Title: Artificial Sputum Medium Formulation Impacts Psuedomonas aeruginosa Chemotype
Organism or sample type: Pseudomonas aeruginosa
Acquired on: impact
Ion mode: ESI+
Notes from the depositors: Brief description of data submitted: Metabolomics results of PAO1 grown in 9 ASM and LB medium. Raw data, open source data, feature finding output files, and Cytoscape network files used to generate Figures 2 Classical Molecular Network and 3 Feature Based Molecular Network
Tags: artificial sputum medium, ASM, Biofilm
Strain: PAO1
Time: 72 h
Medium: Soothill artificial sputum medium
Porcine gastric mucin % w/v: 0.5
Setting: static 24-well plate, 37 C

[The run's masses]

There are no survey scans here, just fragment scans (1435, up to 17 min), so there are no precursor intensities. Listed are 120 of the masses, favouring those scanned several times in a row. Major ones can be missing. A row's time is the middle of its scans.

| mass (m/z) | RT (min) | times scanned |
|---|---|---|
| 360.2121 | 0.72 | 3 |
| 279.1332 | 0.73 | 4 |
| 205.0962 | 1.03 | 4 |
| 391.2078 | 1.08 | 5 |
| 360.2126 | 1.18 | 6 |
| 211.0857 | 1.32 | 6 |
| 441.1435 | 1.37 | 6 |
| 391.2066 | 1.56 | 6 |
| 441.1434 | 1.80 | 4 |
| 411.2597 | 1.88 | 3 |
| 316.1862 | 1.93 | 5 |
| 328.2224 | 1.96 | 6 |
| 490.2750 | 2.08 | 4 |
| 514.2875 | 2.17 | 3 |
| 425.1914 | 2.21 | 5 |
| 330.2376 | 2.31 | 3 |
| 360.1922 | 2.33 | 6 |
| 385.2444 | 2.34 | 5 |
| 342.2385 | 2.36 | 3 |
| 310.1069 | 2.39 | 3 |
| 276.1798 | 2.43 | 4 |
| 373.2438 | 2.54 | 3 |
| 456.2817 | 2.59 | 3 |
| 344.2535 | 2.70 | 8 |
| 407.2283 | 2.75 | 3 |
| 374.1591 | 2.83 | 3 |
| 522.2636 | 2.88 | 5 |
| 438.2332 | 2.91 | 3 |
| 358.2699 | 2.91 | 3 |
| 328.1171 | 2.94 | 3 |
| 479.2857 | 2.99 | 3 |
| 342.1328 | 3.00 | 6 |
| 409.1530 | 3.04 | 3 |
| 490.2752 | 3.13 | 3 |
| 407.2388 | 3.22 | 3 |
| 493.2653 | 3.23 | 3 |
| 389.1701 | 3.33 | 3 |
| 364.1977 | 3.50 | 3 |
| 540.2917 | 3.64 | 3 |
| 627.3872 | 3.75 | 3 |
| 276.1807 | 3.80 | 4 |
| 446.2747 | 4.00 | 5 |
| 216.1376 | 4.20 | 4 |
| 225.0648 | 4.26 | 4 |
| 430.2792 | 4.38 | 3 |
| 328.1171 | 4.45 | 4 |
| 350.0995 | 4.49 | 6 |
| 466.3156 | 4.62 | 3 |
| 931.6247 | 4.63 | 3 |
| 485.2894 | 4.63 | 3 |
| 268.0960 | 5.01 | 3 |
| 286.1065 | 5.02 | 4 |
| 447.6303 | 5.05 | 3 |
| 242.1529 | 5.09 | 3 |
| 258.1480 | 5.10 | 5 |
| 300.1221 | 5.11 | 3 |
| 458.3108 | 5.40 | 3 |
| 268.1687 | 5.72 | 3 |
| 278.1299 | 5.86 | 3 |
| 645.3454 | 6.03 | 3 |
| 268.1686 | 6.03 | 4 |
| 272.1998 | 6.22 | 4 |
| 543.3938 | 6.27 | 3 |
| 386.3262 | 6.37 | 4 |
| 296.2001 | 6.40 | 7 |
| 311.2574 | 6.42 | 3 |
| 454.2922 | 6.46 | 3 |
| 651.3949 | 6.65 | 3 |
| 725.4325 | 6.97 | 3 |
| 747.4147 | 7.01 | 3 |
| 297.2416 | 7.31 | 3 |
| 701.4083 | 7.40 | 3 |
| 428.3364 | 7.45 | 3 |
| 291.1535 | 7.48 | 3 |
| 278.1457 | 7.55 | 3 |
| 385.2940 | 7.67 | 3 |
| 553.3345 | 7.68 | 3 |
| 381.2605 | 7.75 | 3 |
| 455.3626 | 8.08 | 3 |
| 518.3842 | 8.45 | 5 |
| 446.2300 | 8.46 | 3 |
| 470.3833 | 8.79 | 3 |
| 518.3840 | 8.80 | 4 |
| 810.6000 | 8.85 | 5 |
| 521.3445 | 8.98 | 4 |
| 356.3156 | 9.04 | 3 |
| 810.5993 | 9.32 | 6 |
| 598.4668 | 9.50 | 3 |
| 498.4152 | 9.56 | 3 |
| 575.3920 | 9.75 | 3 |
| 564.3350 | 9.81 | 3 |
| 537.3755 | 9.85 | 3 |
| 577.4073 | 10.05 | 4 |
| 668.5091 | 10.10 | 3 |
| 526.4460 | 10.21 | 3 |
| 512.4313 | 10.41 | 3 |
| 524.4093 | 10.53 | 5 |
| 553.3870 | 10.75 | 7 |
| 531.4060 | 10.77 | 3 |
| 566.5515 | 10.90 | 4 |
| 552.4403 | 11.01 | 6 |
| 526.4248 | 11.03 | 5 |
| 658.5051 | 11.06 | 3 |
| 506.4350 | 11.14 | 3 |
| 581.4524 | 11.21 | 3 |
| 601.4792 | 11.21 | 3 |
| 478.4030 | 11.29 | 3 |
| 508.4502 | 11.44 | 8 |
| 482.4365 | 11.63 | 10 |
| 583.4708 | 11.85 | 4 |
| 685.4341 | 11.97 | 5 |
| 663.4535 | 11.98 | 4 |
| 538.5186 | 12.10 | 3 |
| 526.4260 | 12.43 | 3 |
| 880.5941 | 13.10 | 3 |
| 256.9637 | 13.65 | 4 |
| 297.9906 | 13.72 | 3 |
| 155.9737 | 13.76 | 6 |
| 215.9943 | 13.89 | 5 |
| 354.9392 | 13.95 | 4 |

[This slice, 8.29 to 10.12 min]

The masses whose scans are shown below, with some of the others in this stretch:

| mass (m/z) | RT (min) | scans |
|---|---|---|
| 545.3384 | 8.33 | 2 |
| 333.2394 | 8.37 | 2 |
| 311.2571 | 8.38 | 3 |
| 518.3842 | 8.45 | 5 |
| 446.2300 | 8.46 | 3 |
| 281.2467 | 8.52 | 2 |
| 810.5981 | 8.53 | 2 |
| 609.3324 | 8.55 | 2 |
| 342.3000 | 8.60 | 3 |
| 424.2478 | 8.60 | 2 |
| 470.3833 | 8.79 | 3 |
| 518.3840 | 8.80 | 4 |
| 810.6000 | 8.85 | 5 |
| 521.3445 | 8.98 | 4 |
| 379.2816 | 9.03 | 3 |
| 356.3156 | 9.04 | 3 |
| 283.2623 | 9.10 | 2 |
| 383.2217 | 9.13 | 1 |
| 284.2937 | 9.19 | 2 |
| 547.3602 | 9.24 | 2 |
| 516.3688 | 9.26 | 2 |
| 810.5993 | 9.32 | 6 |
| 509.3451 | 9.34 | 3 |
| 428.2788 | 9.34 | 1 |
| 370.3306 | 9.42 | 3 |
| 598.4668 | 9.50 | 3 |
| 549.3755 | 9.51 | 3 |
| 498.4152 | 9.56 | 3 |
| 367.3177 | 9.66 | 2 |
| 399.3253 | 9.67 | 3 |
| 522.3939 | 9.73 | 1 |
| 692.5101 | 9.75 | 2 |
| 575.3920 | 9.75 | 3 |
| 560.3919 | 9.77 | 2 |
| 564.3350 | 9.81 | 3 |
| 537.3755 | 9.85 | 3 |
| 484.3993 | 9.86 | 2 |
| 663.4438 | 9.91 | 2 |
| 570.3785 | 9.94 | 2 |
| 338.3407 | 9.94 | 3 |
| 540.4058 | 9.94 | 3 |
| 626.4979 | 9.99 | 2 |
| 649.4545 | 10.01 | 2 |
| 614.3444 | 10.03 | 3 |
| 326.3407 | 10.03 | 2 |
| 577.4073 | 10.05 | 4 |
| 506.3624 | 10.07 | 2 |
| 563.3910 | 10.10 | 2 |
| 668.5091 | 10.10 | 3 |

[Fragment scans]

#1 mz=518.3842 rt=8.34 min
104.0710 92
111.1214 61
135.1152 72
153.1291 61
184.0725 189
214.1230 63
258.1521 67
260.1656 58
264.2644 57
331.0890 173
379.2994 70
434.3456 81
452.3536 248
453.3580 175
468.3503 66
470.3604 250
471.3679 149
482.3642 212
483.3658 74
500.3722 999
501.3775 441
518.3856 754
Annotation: Losses from the precursor: H2O to 500.3722, 2 H2O to 482.3642. Fragments with one fitting formula: 104.0710 C4H10NO2+. Formula: undetermined. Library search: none.

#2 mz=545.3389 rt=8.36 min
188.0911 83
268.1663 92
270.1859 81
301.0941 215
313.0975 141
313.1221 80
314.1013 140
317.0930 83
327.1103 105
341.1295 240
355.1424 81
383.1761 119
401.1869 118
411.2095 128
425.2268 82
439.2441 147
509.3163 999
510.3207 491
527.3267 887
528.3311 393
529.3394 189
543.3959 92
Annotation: Losses from the precursor: H2O to 527.3267, 2 H2O to 509.3163. Formula: undetermined. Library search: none.

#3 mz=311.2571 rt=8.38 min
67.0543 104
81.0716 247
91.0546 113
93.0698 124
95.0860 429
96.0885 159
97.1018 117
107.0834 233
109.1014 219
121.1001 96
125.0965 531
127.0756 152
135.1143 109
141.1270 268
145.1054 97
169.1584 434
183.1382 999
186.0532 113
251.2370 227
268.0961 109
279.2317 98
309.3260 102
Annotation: Ion formula C19H35O3+; adduct and structure open. Class: Fatty Acyls. This scan alone may not settle the call.
Assigned peaks: 279.2317 = C18H31O2+ (CH4O lost) | 251.2370 = C17H31O+ (C2H4O2 lost) | 183.1382 = C11H19O2+ | 169.1584 = C11H21O+ | 141.1270 = C9H17O+ | 127.0756 = C7H11O2+ | 125.0965 = C8H13O+ | 121.1001 = C9H13+ | 109.1014 = C8H13+ | 97.1018 = C7H13+ | 95.0860 = C7H11+ | 93.0698 = C7H9+ | 91.0546 = C7H7+ | 67.0543 = C5H7+

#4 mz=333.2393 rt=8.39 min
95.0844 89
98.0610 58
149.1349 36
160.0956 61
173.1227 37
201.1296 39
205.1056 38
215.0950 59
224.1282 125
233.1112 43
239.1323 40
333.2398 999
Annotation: Ion formula C19H34NaO3+; adduct and structure open. This ion alone may not settle the call.

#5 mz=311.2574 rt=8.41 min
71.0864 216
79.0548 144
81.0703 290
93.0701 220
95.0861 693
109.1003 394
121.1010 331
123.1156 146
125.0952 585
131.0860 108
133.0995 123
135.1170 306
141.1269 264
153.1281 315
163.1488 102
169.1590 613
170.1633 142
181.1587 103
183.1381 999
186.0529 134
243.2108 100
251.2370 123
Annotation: Likely formula C19H34O3 ([M+H]+, ion C19H35O3+).
Assigned peaks: 251.2370 = C17H31O+ (C2H4O2 lost) | 243.2108 = C18H27+ | 183.1381 = C11H19O2+ | 181.1587 = C12H21O+ | 169.1590 = C11H21O+ | 141.1269 = C9H17O+ | 135.1170 = C10H15+ | 131.0860 = C10H11+ | 125.0952 = C8H13O+ | 123.1156 = C9H15+ | 121.1010 = C9H13+ | 109.1003 = C8H13+ | 95.0861 = C7H11+ | 93.0701 = C7H9+ | 81.0703 = C6H9+ | 79.0548 = C6H7+

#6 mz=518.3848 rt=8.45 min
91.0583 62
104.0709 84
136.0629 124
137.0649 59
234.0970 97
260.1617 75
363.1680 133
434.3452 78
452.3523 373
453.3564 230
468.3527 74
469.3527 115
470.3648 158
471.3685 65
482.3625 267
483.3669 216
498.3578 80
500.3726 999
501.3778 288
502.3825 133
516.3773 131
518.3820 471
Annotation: Losses from the precursor: H2O to 500.3726, 2 H2O to 482.3625. Fragments with one fitting formula: 104.0709 C4H10NO2+. Formula: undetermined. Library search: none.

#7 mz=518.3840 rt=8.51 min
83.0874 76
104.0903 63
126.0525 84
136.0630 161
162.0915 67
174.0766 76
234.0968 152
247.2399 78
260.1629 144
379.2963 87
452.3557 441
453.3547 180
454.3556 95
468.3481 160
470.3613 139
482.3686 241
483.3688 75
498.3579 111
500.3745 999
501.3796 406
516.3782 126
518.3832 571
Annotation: Tentative composition C31H52NO5+. This scan alone may not settle the call.
Assigned peaks: 518.3832 = C31H52NO5+ (precursor) | 500.3745 = C31H50NO4+ (H2O lost) | 470.3613 = C30H48NO3+ (CH4O2 lost) | 468.3481 = C30H46NO3+ | 453.3547 = C27H49O5+ (C4H3N lost) | 260.1629 = C16H22NO2+ | 247.2399 = C18H31+ | 174.0766 = C7H12NO4+ | 162.0915 = C10H12NO+

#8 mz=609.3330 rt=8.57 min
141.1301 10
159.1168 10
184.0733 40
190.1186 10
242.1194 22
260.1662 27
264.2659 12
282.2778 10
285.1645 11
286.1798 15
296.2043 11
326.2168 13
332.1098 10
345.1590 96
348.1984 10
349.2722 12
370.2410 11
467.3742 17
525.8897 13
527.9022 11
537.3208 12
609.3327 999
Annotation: Fragments with one fitting formula: 159.1168 C12H15+. Candidate ion formulas, none certain: C35H49N2O5S+ 0.16. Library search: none.

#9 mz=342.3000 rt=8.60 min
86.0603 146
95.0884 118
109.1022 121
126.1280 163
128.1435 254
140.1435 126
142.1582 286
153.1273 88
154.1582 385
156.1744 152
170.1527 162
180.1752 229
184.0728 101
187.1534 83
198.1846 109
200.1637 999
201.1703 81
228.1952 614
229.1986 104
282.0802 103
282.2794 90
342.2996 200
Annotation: Candidate ion formulas, none certain: C20H40NO3+ 0.82. Top candidate: [M+H]+ of C20H39NO3. Assuming C20H40NO3+: assigned product ions: 282.2794 C18H36NO+, 228.1952 C13H26NO2+, 200.1637 C11H22NO2+, 198.1846 C12H24NO+, 180.1752 C12H22N+, 170.1527 C10H20NO+, 156.1744 C10H22N+, 154.1582 C10H20N+, 153.1273 C10H17O+, 142.1582 C9H20N+, 140.1435 C9H18N+, 128.1435 C8H18N+, 126.1280 C8H16N+, 86.0603 C4H8NO+. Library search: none.

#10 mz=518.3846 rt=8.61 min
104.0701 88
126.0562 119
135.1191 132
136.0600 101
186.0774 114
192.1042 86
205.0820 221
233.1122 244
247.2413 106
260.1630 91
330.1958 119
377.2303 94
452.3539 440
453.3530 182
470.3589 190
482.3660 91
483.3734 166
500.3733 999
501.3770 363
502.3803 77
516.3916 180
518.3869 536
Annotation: Losses from the precursor: H2O to 500.3733. Fragments with one fitting formula: 104.0701 C4H10NO2+. Formula: undetermined. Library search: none.

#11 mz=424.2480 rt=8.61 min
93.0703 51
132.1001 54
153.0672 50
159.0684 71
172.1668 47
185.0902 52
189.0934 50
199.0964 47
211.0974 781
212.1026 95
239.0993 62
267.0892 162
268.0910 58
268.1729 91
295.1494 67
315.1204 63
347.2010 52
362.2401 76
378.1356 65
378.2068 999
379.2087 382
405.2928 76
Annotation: Tentative composition C26H34NO4+.
Assigned peaks: 378.2068 = C24H28NO3+ (C2H6O lost) | 347.2010 = C24H27O2+ (C2H7NO2 lost) | 267.0892 = C16H13NO3+• | 211.0974 = C14H13NO+• | 199.0964 = C10H15O4+ | 93.0703 = C7H9+

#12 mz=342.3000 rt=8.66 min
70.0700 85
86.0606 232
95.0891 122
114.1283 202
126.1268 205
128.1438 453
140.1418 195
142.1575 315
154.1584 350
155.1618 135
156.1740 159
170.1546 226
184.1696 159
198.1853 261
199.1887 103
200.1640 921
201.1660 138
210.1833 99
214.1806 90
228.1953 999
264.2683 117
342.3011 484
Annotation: Candidate ion formulas, none certain: C20H40NO3+ 0.81. Top candidate: [M+H]+ of C20H39NO3. Assuming C20H40NO3+: assigned product ions: 264.2683 C18H34N+, 228.1953 C13H26NO2+, 214.1806 C12H24NO2+, 210.1833 C13H24NO+, 200.1640 C11H22NO2+, 198.1853 C12H24NO+, 184.1696 C11H22NO+, 156.1740 C10H22N+, 154.1584 C10H20N+, 142.1575 C9H20N+, 128.1438 C8H18N+, 126.1268 C8H16N+, 114.1283 C7H16N+, 86.0606 C4H8NO+. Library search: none.

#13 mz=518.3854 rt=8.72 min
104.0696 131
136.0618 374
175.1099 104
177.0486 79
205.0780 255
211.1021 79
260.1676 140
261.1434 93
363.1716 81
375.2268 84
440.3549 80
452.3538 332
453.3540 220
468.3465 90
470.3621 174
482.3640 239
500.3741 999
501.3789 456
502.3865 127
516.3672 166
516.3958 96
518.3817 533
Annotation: Tentative composition C31H52NO5+. This scan alone may not settle the call.
Assigned peaks: 518.3817 = C31H52NO5+ (precursor) | 500.3741 = C31H50NO4+ (H2O lost) | 482.3640 = C31H48NO3+ (2 H2O lost) | 470.3621 = C30H48NO3+ (CH4O2 lost) | 468.3465 = C30H46NO3+ | 453.3540 = C27H49O5+ (C4H3N lost) | 452.3538 = C30H46NO2+ | 104.0696 = C4H10NO2+

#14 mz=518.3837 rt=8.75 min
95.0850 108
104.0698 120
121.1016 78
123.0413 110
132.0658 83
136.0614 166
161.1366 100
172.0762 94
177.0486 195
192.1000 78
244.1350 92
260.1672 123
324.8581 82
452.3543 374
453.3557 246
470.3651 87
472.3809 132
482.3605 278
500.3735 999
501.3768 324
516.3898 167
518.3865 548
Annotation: Tentative composition C31H52NO5+.
Assigned peaks: 518.3865 = C31H52NO5+ (precursor) | 500.3735 = C31H50NO4+ (H2O lost) | 482.3605 = C31H48NO3+ (2 H2O lost) | 453.3557 = C27H49O5+ (C4H3N lost) | 172.0762 = C11H10NO+ | 132.0658 = C5H10NO3+ | 121.1016 = C9H13+ | 104.0698 = C4H10NO2+ | 95.0850 = C7H11+

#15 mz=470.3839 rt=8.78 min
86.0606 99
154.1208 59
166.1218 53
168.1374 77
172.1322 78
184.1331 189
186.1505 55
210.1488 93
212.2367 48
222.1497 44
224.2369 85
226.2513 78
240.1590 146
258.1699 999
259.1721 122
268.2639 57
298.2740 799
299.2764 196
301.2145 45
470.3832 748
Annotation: Candidate ion formulas, none certain: C27H52NO5+ 0.64. Assuming C27H52NO5+: peaks explained: 298.2740 C18H36NO2+, 268.2639 C17H34NO+, 258.1699 C13H24NO4+, 240.1590 C13H22NO3+, 226.2513 C15H32N+, 224.2369 C15H30N+, 212.2367 C14H30N+, 210.1488 C12H20NO2+, 184.1331 C10H18NO2+, 172.1322 C9H18NO2+, 168.1374 C10H18NO+, 166.1218 C10H16NO+, 86.0606 C4H8NO+. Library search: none.

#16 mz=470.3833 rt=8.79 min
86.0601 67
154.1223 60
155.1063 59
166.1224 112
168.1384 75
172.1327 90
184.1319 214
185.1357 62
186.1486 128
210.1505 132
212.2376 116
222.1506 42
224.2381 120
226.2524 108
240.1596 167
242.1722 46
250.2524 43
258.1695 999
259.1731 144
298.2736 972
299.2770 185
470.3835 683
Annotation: Candidate ion formulas, none certain: C27H52NO5+ 0.76. Assuming C27H52NO5+: peaks explained: 298.2736 C18H36NO2+, 258.1695 C13H24NO4+, 250.2524 C17H32N+, 240.1596 C13H22NO3+, 226.2524 C15H32N+, 224.2381 C15H30N+, 212.2376 C14H30N+, 186.1486 C10H20NO2+, 184.1319 C10H18NO2+, 172.1327 C9H18NO2+, 168.1384 C10H18NO+, 166.1224 C10H16NO+, 155.1063 C9H15O2+, 154.1223 C9H16NO+, 86.0601 C4H8NO+. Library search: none.

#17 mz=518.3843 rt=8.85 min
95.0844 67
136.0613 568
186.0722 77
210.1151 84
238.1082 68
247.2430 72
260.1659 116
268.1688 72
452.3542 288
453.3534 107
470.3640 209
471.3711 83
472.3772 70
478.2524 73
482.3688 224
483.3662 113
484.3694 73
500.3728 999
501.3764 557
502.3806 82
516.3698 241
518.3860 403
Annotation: Tentative composition C31H52NO5+. This scan alone may not settle the call.
Assigned peaks: 518.3860 = C31H52NO5+ (precursor) | 501.3764 = C31H51NO4+• | 500.3728 = C31H50NO4+ (H2O lost) | 483.3662 = C31H49NO3+• | 472.3772 = C30H50NO3+ (CH2O2 lost) | 470.3640 = C30H48NO3+ (CH4O2 lost) | 453.3534 = C27H49O5+ (C4H3N lost) | 268.1688 = C18H22NO+ | 247.2430 = C18H31+ | 238.1082 = C12H16NO4+ | 95.0844 = C7H11+

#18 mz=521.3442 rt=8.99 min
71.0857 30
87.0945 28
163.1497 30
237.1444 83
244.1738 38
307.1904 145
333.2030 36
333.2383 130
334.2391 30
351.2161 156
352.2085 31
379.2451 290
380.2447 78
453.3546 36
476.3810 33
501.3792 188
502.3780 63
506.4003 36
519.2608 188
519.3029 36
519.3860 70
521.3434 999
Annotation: Fragments with one fitting formula: 71.0857 C5H11+. Formula: undetermined. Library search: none.

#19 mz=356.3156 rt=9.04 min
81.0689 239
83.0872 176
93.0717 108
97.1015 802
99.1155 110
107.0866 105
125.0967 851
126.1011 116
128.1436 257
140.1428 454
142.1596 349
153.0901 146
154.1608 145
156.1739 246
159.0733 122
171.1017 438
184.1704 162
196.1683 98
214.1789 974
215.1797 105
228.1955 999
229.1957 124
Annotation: Tentative composition C21H42NO3+.
Assigned peaks: 228.1955 = C13H26NO2+ | 214.1789 = C12H24NO2+ | 196.1683 = C12H22NO+ | 171.1017 = C9H15O3+ | 156.1739 = C10H22N+ | 153.0901 = C9H13O2+ | 142.1596 = C9H20N+ | 140.1428 = C9H18N+ | 128.1436 = C8H18N+ | 125.0967 = C8H13O+ | 99.1155 = C7H15+ | 97.1015 = C7H13+ | 81.0689 = C6H9+

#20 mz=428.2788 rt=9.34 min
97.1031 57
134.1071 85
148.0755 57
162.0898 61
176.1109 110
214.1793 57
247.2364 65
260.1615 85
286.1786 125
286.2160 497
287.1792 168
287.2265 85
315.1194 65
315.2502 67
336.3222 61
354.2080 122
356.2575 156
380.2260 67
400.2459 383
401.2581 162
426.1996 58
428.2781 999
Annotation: Tentative composition C26H38NO4+.

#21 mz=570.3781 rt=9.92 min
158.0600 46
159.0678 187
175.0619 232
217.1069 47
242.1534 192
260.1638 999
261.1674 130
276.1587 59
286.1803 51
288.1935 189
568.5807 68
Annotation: Candidate ion formulas, none certain: C34H52NO6+ 0.40. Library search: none.

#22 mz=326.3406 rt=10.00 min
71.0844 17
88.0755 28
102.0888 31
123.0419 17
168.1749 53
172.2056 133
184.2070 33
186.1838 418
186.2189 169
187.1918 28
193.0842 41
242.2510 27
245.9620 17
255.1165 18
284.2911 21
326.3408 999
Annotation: Tentative composition C21H44NO+. This scan alone may not settle the call.
Assigned peaks: 326.3408 = C21H44NO+ (precursor) | 186.1838 = C11H24NO+ | 172.2056 = C11H26N+ | 168.1749 = C11H22N+ | 88.0755 = C4H10NO+ | 71.0844 = C5H11+

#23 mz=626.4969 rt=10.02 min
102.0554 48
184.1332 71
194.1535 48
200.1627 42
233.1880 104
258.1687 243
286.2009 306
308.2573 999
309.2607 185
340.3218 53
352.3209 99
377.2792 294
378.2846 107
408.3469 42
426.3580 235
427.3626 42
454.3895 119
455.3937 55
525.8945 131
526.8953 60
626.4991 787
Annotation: Candidate ion formulas, none certain: C36H68NO7+ 0.55. Assuming C36H68NO7+: fragment formulas: 454.3895 C27H52NO4+, 426.3580 C25H48NO4+, 408.3469 C25H46NO3+, 352.3209 C22H42NO2+, 340.3218 C21H42NO2+, 308.2573 C19H34NO2+, 286.2009 C15H28NO4+, 258.1687 C13H24NO4+, 233.1880 C16H25O+, 200.1627 C11H22NO2+, 194.1535 C12H20NO+, 184.1332 C10H18NO2+. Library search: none.

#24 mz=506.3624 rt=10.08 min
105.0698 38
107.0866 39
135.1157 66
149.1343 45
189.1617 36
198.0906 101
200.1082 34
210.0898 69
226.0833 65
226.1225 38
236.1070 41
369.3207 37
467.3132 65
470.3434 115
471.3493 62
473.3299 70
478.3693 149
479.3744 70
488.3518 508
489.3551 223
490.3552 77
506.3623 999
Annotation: Losses from the precursor: H2O to 488.3518, CO to 478.3693, 2 H2O to 470.3434. Fragments with one fitting formula: 135.1157 C10H15+, 105.0698 C8H9+. Formula: undetermined. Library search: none.

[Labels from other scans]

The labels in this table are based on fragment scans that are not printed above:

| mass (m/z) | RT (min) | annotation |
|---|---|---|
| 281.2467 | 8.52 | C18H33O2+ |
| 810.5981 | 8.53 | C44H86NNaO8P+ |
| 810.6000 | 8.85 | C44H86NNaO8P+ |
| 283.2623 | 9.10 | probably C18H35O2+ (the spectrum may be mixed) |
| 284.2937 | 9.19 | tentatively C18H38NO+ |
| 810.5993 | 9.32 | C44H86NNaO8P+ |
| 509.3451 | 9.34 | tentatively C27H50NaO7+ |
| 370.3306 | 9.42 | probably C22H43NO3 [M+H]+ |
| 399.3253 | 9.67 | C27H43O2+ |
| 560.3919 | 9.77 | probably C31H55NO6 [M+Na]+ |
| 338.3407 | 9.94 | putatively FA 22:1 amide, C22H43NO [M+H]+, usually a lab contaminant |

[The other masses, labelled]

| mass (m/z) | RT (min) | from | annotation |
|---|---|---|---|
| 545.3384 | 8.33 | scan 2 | unlabelled |
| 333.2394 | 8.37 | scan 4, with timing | probably [M+Na]+ of the molecule that gives 311.2571 (C19H34O3) |
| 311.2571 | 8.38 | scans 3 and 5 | probably C19H34O3 [M+H]+ |
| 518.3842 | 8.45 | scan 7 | tentatively C31H52NO5+ |
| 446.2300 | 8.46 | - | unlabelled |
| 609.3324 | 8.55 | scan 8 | unlabelled |
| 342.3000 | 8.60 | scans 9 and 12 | unlabelled |
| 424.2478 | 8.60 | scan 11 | tentatively C26H34NO4+ |
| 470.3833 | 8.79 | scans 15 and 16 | unlabelled |
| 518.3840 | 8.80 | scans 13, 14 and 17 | tentatively C31H52NO5+ |
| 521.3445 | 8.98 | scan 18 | unlabelled |
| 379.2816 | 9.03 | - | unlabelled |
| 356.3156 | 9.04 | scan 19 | tentatively C21H42NO3+ |
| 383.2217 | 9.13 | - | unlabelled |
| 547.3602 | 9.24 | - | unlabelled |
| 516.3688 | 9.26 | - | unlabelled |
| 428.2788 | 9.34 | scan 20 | tentatively C26H38NO4+ |
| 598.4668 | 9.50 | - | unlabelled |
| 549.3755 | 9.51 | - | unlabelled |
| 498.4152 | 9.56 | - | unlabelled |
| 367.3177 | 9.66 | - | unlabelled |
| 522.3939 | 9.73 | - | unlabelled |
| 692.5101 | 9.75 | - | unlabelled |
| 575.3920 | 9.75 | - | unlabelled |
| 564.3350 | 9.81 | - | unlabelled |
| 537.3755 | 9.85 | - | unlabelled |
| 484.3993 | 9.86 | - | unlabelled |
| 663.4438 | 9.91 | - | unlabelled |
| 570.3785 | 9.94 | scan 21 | unlabelled |
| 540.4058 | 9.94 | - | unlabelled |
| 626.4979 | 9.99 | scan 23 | unlabelled |
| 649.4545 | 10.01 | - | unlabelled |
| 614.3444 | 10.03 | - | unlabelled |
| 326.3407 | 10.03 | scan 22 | tentatively C21H44NO+ |
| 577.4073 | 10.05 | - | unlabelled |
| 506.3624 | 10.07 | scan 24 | unlabelled |
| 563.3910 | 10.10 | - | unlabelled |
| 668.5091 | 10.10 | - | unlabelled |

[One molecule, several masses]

- At 8.38 min, 2 masses probably come from one molecule, C19H34O3: 311.2571 [M+H]+ and 333.2394 [M+Na]+.